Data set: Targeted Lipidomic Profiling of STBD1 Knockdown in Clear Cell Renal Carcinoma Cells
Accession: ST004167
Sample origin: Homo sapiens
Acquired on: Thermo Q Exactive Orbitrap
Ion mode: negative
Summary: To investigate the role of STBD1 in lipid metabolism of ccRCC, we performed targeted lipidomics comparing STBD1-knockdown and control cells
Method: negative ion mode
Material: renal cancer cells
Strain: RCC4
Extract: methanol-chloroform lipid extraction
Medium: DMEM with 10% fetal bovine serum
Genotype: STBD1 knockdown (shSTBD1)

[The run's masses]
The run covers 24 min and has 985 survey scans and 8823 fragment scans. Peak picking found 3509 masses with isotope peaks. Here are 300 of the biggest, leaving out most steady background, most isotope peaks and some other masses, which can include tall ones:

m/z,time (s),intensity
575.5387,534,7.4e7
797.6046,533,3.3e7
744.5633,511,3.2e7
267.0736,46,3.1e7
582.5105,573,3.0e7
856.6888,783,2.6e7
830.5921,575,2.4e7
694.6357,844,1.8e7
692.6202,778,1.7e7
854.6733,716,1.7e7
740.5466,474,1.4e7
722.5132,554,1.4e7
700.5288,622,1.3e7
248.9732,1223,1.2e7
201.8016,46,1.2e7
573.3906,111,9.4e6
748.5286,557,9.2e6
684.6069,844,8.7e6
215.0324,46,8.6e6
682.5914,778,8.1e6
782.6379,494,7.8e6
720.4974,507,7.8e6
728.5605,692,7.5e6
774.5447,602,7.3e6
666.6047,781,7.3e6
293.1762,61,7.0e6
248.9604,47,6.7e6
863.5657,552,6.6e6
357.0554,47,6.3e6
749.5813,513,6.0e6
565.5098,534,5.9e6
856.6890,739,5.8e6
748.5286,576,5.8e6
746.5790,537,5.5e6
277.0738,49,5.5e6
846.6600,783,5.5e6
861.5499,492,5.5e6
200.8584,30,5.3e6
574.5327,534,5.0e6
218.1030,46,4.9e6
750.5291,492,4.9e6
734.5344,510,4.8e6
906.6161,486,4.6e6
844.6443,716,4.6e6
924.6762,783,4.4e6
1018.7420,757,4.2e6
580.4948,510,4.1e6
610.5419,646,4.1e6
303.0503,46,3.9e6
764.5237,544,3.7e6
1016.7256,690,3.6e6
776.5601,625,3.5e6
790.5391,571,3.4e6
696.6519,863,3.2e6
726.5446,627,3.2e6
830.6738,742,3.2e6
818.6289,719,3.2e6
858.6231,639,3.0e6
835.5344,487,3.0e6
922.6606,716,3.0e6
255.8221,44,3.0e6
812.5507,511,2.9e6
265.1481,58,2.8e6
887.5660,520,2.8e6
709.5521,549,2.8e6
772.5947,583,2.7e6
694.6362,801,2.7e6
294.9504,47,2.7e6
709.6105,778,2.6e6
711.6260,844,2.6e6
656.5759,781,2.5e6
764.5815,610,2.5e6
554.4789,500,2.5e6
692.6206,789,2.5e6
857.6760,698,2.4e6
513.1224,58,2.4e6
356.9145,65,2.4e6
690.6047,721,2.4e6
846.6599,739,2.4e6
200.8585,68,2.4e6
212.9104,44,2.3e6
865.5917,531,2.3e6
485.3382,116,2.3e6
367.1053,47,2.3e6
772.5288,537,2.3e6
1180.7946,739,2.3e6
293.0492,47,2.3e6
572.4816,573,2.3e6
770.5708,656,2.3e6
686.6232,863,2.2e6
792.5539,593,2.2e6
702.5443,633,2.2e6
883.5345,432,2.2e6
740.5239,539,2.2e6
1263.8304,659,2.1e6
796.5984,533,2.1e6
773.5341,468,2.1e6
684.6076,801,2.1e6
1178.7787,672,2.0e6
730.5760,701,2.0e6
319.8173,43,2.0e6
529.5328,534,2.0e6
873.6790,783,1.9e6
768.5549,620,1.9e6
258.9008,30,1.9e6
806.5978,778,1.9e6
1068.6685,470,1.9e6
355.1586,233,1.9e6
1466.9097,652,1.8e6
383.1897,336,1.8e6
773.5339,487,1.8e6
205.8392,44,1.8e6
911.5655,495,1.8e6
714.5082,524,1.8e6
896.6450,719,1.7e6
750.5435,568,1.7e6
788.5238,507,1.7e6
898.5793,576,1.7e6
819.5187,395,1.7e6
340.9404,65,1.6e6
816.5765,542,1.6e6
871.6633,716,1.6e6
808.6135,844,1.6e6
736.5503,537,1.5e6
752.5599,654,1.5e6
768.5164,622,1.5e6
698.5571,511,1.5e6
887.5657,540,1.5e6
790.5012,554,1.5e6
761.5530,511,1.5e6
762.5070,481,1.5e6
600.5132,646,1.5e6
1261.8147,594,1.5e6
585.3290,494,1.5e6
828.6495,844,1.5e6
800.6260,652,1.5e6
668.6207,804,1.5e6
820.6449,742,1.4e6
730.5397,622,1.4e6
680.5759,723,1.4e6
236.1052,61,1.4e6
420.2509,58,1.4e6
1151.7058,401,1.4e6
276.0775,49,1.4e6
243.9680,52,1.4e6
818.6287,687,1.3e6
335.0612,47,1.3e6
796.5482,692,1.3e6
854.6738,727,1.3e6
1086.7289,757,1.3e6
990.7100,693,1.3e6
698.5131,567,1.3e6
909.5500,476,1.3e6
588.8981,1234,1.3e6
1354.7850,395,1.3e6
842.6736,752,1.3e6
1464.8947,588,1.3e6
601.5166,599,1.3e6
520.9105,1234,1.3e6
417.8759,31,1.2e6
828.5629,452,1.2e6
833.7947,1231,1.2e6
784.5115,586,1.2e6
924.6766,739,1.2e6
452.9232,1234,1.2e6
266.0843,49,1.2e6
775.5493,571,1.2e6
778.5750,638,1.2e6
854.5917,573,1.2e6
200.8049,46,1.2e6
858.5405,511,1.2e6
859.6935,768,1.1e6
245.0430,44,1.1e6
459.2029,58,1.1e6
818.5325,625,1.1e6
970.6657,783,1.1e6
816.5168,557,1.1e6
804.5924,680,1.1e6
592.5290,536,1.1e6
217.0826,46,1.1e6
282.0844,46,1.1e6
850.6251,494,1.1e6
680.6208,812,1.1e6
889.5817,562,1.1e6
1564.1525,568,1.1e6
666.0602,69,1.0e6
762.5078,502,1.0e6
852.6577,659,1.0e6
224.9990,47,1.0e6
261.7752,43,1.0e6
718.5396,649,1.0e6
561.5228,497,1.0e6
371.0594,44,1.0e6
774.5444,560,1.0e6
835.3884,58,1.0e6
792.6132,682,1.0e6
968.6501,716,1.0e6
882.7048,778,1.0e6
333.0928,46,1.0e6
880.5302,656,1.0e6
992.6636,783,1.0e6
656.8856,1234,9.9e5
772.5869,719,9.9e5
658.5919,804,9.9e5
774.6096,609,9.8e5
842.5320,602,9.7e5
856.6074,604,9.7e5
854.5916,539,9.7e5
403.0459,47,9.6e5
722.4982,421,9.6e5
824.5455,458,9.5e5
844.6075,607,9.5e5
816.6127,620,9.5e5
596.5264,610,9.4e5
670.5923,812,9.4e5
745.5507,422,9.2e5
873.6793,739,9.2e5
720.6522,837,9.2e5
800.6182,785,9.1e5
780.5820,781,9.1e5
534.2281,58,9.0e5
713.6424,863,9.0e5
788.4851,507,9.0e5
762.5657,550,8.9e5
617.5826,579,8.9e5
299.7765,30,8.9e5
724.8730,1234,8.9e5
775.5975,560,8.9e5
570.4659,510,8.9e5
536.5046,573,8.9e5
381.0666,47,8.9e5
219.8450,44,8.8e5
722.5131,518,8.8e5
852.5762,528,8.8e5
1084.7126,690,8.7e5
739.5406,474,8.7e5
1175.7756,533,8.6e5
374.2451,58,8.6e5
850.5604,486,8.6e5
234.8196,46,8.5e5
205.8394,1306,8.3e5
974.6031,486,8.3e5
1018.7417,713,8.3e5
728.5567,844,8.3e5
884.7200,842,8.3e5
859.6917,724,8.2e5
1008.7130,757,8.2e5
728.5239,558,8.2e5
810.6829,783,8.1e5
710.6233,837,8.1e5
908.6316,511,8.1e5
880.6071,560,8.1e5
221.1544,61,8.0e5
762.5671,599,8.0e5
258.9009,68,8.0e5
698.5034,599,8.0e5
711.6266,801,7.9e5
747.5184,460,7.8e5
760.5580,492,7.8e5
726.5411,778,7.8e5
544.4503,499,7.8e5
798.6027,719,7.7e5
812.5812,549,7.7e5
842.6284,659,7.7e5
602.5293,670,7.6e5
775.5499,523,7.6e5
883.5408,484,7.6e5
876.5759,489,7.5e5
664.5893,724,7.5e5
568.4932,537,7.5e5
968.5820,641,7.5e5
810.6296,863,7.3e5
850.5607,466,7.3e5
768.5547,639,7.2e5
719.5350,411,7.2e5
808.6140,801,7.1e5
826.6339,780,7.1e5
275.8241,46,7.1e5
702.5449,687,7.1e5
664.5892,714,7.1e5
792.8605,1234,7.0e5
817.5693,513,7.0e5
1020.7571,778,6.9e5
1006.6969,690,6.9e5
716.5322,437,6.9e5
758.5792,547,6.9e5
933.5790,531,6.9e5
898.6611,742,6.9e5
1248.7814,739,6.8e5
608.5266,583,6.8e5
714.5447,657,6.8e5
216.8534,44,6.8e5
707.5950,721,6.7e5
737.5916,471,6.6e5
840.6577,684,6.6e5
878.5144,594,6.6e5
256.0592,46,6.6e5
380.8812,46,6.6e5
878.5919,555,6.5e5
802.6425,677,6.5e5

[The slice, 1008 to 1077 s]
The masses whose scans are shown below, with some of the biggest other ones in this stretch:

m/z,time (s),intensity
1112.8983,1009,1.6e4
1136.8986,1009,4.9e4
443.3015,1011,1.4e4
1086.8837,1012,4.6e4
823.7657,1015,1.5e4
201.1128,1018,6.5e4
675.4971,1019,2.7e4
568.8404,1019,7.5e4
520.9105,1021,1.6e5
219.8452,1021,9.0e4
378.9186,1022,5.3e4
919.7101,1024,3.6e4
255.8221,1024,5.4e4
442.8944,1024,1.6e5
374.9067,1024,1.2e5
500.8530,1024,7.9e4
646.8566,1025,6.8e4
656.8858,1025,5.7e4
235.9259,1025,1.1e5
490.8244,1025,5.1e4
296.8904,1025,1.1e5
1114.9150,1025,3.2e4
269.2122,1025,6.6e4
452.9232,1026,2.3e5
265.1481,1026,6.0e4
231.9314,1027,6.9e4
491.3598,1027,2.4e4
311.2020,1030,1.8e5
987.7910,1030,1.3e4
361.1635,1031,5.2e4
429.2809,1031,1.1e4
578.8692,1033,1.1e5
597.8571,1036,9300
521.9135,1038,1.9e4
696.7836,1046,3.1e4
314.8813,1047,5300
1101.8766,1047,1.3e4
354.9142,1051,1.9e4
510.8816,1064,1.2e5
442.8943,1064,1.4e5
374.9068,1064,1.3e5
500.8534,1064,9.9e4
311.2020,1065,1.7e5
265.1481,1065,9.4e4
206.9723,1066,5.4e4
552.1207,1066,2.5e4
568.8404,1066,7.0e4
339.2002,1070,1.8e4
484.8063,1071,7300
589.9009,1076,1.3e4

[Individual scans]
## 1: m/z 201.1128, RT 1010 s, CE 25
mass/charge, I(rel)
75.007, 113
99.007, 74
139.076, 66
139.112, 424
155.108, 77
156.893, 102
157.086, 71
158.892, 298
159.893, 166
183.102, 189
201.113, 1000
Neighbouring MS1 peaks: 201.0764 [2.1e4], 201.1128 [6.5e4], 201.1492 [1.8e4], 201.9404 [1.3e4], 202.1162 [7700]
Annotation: Tentative composition C10H17O4-. A better scan would help confirm this. Estimated probability 0.90.
Peak assignments: 139.076 = C8H11O2- loss of C2H6O2; 139.112 = C9H15O- loss of CH2O3; 155.108 = C9H15O2- loss of CH2O2; 157.086 = C8H13O3- loss of C2H4O; 183.102 = C10H15O3- loss of H2O; 201.113 = C10H17O4- precursor

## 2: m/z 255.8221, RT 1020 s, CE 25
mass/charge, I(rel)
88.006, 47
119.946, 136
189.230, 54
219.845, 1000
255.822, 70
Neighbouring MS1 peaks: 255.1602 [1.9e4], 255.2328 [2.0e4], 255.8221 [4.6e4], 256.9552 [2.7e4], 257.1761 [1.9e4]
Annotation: Likely inorganic or metal-containing ion. Estimated probability 0.65.

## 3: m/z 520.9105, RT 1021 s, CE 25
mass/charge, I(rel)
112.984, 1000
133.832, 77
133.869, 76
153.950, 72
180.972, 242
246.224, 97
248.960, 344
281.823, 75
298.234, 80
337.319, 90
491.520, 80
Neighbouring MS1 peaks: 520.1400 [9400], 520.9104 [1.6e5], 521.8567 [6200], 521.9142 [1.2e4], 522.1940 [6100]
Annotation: Likely inorganic or metal-containing ion. Estimated probability 0.80.

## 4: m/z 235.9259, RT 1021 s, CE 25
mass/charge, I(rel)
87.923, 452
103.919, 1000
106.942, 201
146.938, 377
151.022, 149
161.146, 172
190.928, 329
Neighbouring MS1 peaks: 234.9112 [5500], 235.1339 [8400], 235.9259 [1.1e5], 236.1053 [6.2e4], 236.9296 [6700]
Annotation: Likely inorganic or metal-containing ion. Estimated probability 0.80.

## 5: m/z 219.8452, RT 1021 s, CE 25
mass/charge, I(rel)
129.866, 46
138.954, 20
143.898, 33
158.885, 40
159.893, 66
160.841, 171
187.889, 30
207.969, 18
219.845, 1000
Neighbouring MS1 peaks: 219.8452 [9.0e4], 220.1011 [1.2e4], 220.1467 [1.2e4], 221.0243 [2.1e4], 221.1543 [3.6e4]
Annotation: Likely inorganic or metal-containing ion. Estimated probability 0.80.

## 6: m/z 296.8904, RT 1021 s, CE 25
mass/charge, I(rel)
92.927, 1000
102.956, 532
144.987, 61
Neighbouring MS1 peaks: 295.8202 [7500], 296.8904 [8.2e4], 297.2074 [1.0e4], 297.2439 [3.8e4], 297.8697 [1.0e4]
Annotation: Likely salt cluster ion: C3H3O6Cl2Na4-. A better scan would help confirm this. Estimated probability 0.93.

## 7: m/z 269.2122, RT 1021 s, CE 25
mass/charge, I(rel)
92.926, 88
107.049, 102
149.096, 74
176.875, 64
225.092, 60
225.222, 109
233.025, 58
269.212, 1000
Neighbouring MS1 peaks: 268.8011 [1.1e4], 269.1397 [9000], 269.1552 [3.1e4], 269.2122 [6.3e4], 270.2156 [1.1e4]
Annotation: Tentative composition C16H29O3-. A better scan would help confirm this.

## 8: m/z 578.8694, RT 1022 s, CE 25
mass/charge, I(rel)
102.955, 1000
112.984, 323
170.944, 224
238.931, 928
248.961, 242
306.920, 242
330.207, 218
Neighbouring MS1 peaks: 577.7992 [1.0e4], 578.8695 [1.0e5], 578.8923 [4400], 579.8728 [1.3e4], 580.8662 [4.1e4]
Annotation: Likely inorganic or metal-containing ion. Estimated probability 0.80.

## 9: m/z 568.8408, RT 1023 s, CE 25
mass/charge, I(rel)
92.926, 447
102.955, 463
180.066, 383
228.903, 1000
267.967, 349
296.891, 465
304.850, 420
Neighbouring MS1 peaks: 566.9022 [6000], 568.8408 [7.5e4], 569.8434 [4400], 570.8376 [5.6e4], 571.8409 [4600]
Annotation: Likely inorganic or metal-containing ion. Estimated probability 0.80.

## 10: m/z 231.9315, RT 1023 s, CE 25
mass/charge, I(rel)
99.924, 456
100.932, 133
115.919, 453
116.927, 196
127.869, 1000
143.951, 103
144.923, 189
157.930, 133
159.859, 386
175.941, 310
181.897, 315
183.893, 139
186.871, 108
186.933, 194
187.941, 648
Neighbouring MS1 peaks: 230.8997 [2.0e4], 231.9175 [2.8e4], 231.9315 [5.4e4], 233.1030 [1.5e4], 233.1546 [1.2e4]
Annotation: Likely inorganic or metal-containing ion. Estimated probability 0.80.

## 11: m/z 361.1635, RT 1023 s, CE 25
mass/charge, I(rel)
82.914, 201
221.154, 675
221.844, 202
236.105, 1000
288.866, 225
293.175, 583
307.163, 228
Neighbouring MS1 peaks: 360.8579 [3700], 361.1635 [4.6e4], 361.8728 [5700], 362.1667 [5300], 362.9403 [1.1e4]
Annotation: C18H26NaO6-; most likely C17H26O4 as [M-H+HCOONa]-. No structure assigned. Another ion of the same compound would help confirm this. Estimated probability 0.89.
Peak assignments: 221.154 = C14H21O2- loss of C4H5NaO4; 236.105 = C13H16O4-•; 293.175 = C17H25O4- loss of CHNaO2

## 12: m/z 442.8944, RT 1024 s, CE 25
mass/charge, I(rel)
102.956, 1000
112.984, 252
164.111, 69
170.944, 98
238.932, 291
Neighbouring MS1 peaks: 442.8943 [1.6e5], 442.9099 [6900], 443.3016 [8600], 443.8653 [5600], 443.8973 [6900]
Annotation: Likely inorganic or metal-containing ion. Estimated probability 0.80.

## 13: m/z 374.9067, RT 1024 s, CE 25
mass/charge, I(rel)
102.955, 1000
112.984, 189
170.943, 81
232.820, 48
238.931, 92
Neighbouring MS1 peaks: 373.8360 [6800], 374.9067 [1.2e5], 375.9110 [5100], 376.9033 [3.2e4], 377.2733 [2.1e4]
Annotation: Likely salt cluster ion: C5H5O10ClNa5-. Estimated probability 0.97.

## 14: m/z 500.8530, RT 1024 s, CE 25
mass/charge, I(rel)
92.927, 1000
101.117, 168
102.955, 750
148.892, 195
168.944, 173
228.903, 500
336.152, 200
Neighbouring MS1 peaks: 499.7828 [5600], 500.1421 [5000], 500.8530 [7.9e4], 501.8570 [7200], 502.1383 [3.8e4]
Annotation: Likely inorganic or metal-containing ion. A better scan would help confirm this. Estimated probability 0.78.

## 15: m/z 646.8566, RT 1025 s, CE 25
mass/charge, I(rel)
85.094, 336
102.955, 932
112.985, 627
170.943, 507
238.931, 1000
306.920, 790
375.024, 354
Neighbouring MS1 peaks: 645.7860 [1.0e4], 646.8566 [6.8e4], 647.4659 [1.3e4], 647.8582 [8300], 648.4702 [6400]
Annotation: Likely inorganic or metal-containing ion. Estimated probability 0.80.

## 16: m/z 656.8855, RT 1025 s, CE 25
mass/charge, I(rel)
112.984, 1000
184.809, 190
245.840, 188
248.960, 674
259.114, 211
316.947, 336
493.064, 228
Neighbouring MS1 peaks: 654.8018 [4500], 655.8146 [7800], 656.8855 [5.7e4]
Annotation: Likely salt cluster ion: C10O10F15Na4-. Estimated probability 0.60.

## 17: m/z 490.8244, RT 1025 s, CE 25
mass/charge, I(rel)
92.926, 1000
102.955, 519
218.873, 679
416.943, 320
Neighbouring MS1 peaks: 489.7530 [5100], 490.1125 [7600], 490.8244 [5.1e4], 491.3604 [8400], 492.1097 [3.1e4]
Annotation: Likely inorganic or metal-containing ion. Estimated probability 0.80.

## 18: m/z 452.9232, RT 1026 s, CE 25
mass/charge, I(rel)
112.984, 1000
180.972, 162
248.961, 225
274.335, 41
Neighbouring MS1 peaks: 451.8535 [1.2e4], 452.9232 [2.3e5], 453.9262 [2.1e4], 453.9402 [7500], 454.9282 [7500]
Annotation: Likely inorganic or metal-containing ion. Estimated probability 0.80.

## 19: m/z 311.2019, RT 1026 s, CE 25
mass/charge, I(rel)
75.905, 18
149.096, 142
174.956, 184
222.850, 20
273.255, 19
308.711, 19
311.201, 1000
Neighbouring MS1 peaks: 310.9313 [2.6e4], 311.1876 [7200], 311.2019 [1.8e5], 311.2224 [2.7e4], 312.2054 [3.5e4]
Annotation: Tentative composition C21H27O2-.

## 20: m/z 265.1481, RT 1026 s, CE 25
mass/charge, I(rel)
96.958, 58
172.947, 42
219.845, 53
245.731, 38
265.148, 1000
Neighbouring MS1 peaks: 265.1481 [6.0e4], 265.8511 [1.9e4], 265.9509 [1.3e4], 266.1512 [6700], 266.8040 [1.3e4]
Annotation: Likely inorganic or metal-containing ion. A better scan would help confirm this. Estimated probability 0.78.

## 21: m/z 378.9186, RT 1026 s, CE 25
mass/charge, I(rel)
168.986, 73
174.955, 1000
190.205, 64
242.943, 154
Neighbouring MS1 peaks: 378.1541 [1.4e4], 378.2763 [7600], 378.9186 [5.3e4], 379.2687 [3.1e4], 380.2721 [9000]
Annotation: Likely inorganic or metal-containing ion. Estimated probability 0.65.

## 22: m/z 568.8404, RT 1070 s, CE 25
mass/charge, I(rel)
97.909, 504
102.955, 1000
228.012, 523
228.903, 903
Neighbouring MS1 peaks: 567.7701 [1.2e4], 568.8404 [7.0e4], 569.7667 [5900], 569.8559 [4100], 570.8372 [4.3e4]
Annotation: Likely inorganic or metal-containing ion. Estimated probability 0.65.

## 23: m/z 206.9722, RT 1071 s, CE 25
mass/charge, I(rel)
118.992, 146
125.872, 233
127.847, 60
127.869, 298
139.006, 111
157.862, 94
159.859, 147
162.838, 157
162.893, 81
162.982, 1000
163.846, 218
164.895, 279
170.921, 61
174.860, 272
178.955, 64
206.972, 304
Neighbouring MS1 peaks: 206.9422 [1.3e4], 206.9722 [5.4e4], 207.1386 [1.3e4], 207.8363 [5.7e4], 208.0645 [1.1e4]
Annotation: Likely inorganic or metal-containing ion. Estimated probability 0.80.

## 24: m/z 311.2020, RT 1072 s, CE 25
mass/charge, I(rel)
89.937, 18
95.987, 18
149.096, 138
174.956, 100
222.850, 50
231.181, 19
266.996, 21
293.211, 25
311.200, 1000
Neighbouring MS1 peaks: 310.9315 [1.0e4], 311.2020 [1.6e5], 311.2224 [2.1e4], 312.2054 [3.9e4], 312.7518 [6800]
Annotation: Tentative composition C21H27O2-.

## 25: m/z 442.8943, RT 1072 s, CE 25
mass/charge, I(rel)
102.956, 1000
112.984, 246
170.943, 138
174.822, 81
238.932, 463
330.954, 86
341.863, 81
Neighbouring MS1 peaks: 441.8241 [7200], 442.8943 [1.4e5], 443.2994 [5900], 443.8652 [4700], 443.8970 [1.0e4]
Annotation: Likely inorganic or metal-containing ion. Estimated probability 0.80.

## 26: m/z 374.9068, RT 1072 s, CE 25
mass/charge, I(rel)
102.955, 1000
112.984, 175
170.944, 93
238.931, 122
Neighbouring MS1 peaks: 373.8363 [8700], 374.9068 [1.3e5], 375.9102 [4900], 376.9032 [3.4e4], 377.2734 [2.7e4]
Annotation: Likely salt cluster ion: C5H5O10ClNa5-. Estimated probability 0.97.

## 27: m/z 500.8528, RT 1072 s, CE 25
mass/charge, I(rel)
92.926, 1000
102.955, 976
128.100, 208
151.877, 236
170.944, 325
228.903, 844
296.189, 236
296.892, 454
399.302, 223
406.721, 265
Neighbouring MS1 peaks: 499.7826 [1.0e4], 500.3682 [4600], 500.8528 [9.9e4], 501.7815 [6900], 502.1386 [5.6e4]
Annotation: Likely inorganic or metal-containing ion. Estimated probability 0.80.

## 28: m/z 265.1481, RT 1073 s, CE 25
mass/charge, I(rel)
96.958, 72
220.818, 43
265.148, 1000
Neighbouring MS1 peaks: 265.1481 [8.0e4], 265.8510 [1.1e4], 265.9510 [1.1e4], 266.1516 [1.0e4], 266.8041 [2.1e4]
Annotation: The ion is C12H25O4S-. A better scan would help confirm this.

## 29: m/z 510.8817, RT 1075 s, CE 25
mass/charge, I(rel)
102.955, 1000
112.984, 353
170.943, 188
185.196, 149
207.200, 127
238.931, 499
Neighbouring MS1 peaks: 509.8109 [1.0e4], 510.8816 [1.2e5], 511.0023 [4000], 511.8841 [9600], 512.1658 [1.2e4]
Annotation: Likely inorganic or metal-containing ion. Estimated probability 0.80.

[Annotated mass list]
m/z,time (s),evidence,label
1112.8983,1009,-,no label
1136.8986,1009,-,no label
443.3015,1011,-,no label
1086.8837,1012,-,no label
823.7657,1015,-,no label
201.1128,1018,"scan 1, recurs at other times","tentatively C10H17O4- (perhaps background, or a peak's tail)"
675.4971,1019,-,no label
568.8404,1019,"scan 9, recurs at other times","probably an inorganic or metal-containing ion (perhaps background, or a peak's tail)"
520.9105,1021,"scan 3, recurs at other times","probably an inorganic or metal-containing ion (perhaps background, or a peak's tail)"
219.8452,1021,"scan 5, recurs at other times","probably an inorganic or metal-containing ion (perhaps background, or a peak's tail)"
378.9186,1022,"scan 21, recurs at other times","probably an inorganic or metal-containing ion (perhaps background, or a peak's tail)"
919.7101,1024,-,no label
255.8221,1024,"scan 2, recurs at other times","probably an inorganic or metal-containing ion (perhaps background, or a peak's tail)"
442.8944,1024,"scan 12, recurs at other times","probably an inorganic or metal-containing ion (perhaps background, or a peak's tail)"
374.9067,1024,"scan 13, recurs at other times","probably a salt cluster ion (perhaps background, or a peak's tail)"
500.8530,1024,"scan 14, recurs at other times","probably an inorganic or metal-containing ion (perhaps background, or a peak's tail)"
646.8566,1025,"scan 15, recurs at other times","probably an inorganic or metal-containing ion (perhaps background, or a peak's tail)"
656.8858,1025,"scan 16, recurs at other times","probably a salt cluster ion (perhaps background, or a peak's tail)"
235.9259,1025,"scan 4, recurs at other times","probably an inorganic or metal-containing ion (perhaps background, or a peak's tail)"
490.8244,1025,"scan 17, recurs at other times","probably an inorganic or metal-containing ion (perhaps background, or a peak's tail)"
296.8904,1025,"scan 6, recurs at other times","probably a salt cluster ion (perhaps background, or a peak's tail)"
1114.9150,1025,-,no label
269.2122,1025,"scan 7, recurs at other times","tentatively C16H29O3- (perhaps background, or a peak's tail)"
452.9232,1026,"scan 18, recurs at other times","probably an inorganic or metal-containing ion (perhaps background, or a peak's tail)"
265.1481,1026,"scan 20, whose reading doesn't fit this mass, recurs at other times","no label (perhaps background, or a peak's tail)"
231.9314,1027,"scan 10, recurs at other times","probably an inorganic or metal-containing ion (perhaps background, or a peak's tail)"
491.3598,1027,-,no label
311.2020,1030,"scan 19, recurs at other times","tentatively C21H27O2- (perhaps background, or a peak's tail)"
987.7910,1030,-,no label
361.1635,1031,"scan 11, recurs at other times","probably C17H26O4 [M-H+HCOONa]- (perhaps background, or a peak's tail)"
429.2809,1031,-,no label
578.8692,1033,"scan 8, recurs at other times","probably an inorganic or metal-containing ion (perhaps background, or a peak's tail)"
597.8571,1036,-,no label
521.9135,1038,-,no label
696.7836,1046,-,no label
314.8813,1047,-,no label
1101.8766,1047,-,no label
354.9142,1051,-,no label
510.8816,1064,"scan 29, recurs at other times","probably an inorganic or metal-containing ion (perhaps background, or a peak's tail)"
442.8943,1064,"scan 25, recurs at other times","probably an inorganic or metal-containing ion (perhaps background, or a peak's tail)"
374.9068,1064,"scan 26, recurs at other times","probably a salt cluster ion (perhaps background, or a peak's tail)"
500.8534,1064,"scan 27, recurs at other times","probably an inorganic or metal-containing ion (perhaps background, or a peak's tail)"
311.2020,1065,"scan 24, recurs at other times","tentatively C21H27O2- (perhaps background, or a peak's tail)"
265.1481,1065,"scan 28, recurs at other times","probably C12H25O4S- (perhaps background, or a peak's tail)"
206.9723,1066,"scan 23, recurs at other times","probably an inorganic or metal-containing ion (perhaps background, or a peak's tail)"
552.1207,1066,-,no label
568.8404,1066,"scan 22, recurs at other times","probably an inorganic or metal-containing ion (perhaps background, or a peak's tail)"
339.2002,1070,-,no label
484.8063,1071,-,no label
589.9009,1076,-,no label